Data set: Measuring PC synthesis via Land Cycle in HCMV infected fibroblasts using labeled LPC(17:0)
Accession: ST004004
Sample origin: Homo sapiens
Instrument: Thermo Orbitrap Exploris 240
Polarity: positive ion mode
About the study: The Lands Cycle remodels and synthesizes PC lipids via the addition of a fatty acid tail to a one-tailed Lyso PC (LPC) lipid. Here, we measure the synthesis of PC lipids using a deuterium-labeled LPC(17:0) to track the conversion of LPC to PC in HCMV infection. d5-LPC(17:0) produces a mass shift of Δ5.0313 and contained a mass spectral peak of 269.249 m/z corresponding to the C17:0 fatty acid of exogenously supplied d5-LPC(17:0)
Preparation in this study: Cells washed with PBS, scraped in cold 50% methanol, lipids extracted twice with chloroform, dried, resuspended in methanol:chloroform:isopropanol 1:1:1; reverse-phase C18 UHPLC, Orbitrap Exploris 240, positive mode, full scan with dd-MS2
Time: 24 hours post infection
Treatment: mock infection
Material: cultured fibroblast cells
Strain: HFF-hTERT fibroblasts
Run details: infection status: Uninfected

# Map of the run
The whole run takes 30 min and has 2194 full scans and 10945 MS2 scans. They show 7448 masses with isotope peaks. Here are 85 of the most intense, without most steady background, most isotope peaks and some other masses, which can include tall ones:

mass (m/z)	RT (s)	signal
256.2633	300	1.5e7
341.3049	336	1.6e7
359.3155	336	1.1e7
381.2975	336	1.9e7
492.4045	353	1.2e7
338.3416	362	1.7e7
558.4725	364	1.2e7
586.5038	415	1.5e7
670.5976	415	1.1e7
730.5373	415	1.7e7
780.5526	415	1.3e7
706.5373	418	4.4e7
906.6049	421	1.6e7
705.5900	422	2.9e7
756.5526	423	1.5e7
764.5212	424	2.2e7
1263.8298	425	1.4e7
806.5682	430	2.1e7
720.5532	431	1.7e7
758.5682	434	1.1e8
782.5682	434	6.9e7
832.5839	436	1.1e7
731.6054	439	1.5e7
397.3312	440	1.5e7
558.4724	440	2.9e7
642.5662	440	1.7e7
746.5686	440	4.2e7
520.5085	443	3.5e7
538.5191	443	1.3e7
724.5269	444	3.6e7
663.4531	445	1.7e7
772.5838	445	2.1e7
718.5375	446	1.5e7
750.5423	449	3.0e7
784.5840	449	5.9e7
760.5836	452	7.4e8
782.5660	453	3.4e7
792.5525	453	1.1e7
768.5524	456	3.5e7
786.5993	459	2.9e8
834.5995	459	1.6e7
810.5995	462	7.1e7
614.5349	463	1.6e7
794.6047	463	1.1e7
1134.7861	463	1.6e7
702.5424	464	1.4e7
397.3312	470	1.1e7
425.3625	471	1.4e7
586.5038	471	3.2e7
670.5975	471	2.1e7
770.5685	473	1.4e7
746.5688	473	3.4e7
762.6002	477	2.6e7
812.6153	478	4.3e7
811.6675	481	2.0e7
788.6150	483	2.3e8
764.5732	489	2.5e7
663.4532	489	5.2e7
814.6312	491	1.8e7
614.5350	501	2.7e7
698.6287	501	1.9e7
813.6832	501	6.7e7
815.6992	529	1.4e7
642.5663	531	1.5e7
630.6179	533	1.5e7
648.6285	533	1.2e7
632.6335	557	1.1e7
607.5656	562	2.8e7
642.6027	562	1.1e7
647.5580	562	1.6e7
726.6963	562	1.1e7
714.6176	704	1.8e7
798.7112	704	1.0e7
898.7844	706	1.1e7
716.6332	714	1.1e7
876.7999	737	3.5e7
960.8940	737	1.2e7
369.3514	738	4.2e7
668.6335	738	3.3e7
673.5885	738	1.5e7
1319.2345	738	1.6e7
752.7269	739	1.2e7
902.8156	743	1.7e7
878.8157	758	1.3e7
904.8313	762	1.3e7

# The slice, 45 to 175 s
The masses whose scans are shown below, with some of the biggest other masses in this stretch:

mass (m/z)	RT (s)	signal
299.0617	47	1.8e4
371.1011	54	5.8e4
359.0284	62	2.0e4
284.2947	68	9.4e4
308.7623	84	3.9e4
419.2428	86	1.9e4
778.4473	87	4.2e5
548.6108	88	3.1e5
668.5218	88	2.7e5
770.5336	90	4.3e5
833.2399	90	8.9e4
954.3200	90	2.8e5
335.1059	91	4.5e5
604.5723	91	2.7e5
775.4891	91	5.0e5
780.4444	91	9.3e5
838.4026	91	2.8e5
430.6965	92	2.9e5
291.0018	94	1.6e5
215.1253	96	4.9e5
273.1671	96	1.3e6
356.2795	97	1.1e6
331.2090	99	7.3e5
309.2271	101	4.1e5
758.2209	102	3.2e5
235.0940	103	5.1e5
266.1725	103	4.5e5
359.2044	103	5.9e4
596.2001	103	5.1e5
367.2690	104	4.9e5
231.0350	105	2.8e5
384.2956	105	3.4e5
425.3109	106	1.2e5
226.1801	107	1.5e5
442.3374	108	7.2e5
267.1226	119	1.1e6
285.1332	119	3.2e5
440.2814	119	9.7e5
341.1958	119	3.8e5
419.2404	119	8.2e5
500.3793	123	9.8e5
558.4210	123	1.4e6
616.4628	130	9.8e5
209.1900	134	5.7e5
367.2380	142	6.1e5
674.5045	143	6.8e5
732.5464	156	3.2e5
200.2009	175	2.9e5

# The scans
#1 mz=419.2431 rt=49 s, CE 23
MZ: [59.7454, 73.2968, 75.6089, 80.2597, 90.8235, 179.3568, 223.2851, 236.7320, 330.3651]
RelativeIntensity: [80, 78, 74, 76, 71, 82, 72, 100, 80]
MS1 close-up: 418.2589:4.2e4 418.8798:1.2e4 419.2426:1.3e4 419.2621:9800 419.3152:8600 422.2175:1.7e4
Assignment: Best ion formula, uncertain: C24H35O6+. This ion alone may not settle the call. Some main peaks are unassigned, so the spectrum may be mixed. The spectrum may be mixed.

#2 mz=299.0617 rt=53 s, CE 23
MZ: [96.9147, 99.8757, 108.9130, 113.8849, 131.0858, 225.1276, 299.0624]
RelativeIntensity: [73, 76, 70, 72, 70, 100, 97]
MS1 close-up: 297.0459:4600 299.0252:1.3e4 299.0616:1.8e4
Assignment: Likely inorganic or metal-containing ion.

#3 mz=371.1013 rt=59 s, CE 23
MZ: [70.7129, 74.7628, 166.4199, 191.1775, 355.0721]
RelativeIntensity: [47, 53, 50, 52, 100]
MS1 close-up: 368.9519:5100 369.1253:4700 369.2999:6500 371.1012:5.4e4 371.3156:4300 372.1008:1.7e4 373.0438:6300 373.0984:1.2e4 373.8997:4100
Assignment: Likely siloxane background ion. A better scan would help confirm this.

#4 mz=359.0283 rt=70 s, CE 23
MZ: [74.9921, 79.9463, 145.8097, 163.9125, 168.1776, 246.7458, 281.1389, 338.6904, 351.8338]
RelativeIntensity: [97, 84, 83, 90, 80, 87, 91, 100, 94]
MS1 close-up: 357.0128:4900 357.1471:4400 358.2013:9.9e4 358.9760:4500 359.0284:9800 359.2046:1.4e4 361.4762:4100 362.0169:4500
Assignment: Likely inorganic or metal-containing ion. The spectrum may be mixed.

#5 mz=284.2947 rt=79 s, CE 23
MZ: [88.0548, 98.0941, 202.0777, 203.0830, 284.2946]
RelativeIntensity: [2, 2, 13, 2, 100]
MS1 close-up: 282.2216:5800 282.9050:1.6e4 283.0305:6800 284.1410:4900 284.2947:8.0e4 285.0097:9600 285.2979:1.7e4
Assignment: Best ion formula, uncertain: C18H38NO+.

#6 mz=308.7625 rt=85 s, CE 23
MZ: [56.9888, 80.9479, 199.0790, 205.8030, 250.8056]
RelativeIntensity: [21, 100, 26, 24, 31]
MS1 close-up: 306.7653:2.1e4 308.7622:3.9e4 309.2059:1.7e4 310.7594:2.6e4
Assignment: Likely inorganic or metal-containing ion.

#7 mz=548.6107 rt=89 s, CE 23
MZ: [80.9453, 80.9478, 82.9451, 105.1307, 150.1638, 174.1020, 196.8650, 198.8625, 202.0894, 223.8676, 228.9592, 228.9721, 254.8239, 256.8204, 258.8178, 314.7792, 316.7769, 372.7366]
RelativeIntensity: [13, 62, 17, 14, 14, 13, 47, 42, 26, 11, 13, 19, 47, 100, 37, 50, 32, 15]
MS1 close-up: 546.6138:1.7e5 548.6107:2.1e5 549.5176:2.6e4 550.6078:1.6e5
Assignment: Likely inorganic or metal-containing ion.

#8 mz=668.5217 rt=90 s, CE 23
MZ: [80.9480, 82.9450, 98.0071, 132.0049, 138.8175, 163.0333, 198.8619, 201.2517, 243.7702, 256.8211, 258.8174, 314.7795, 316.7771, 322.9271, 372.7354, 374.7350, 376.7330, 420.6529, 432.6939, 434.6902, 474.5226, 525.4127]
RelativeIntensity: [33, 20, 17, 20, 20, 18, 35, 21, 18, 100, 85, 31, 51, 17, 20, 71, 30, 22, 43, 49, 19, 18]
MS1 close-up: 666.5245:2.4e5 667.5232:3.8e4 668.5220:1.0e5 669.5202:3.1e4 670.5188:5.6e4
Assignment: Likely inorganic or metal-containing ion.

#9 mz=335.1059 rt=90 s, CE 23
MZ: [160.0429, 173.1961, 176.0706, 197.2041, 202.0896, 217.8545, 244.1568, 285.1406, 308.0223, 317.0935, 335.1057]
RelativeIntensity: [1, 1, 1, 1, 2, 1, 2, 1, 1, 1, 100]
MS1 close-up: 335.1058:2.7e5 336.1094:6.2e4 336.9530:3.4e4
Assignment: Best ion formula, uncertain: C16H19N2O4S+.

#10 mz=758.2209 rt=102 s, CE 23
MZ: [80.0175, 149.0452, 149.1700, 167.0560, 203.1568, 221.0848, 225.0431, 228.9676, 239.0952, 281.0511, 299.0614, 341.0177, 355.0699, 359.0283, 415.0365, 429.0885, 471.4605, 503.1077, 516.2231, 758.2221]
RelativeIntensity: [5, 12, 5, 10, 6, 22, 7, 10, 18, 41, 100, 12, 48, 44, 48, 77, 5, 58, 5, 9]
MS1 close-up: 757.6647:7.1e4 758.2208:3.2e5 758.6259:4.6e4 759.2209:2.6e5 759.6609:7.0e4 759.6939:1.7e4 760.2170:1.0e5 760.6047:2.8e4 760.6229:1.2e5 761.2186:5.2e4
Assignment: No annotation.

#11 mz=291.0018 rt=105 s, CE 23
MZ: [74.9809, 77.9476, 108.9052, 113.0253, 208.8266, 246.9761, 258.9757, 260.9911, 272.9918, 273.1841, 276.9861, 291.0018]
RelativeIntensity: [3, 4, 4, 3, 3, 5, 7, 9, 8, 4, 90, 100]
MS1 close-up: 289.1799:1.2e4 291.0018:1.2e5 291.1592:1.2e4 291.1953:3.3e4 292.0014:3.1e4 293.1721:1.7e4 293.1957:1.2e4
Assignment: Likely inorganic or metal-containing ion.

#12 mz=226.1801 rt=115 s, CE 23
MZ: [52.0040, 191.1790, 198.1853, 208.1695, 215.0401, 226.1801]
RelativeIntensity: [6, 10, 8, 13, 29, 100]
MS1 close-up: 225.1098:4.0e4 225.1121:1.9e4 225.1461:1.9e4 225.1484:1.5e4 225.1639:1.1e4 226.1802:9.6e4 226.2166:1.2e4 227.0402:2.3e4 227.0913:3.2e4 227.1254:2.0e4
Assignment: Composition C13H24NO2+; not identified further. A better scan would help confirm this.

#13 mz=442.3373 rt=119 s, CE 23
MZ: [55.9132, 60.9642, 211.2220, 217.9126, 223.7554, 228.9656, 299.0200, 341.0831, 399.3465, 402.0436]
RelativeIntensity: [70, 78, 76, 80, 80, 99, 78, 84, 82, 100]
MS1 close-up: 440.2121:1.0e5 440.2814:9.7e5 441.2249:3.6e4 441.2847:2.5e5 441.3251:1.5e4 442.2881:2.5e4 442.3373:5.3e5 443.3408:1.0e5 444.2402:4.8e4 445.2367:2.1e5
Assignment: Best ion formula, uncertain: C21H48NO8+. A better scan would help confirm this. Some main peaks are unassigned, so the spectrum may be mixed.

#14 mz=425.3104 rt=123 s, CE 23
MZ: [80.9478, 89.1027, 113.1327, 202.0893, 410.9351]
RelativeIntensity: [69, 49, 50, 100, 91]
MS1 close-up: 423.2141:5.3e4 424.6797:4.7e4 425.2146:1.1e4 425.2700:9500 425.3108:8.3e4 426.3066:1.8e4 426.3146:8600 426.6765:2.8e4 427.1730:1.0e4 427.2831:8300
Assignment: Best ion formula, uncertain: C21H45O8+. A better scan would help confirm this.

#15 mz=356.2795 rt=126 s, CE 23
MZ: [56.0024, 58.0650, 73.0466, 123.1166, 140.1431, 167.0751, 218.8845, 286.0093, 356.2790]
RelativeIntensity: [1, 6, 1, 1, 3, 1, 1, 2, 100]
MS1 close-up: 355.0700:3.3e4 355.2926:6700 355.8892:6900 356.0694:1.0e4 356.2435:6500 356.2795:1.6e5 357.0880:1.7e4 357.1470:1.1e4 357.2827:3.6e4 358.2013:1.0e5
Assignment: C20H38NO4+; most likely C20H37NO4 as [M+H]+. No structure assigned.
Peaks:
  356.2790 C20H38NO4+ (precursor)
  140.1431 C9H18N+
  123.1166 C9H15+
  58.0650 C3H8N+

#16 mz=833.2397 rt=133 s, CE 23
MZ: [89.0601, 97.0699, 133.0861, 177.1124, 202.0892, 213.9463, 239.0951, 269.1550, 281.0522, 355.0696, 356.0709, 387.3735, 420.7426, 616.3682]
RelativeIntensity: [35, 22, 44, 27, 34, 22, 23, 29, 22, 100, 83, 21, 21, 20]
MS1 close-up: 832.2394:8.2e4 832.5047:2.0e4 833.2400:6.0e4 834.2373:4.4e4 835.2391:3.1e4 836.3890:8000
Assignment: No annotation.

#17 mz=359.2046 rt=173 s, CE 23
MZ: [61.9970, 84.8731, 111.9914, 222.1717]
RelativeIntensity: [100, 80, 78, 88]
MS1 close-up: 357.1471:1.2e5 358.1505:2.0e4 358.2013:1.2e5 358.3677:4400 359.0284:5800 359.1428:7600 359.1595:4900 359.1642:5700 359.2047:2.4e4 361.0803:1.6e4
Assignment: Best ion formula, uncertain: C21H28NO4+. The selected precursor is its M+1 isotope peak. The spectrum may be mixed.

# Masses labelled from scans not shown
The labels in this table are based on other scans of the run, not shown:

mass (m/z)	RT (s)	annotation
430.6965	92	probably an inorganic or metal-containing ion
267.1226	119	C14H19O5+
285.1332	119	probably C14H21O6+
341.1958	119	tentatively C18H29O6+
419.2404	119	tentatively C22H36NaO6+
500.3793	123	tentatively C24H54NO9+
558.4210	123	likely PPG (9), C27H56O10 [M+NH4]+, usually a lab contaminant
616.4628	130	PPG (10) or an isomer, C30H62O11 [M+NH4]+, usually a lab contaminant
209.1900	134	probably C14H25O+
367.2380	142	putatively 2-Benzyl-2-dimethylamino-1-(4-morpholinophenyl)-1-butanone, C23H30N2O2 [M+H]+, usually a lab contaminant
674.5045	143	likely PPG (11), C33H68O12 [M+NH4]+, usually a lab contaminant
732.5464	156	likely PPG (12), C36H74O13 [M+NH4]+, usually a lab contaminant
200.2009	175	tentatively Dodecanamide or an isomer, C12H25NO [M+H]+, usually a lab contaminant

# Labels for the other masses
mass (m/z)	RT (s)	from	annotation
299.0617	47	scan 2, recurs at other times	probably an inorganic or metal-containing ion (perhaps background, or a peak's tail)
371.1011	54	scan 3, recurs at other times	probably a siloxane background ion (perhaps background, or a peak's tail)
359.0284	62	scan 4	probably an inorganic or metal-containing ion
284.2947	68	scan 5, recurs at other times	tentatively C18H38NO+ (perhaps background, or a peak's tail)
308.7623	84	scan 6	probably an inorganic or metal-containing ion
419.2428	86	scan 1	tentatively C24H35O6+ (the spectrum may be mixed)
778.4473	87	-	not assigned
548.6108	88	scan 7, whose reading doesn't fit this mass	not assigned
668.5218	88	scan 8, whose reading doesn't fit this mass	not assigned
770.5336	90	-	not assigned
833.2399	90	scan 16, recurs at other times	not assigned (perhaps background, or a peak's tail)
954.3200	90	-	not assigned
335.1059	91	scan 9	tentatively C16H19N2O4S+
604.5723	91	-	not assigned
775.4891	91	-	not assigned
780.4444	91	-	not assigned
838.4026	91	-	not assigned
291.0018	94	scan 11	probably an inorganic or metal-containing ion
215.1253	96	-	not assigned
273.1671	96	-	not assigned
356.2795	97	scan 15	probably C20H37NO4 [M+H]+
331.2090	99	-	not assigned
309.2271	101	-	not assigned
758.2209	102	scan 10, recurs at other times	not assigned (perhaps background, or a peak's tail)
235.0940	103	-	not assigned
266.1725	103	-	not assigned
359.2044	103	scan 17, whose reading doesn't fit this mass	not assigned
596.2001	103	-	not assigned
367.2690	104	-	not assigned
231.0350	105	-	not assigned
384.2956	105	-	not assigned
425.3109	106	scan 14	tentatively C21H45O8+
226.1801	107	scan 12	probably C13H24NO2+
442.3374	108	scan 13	tentatively C21H48NO8+ (the spectrum may be mixed)
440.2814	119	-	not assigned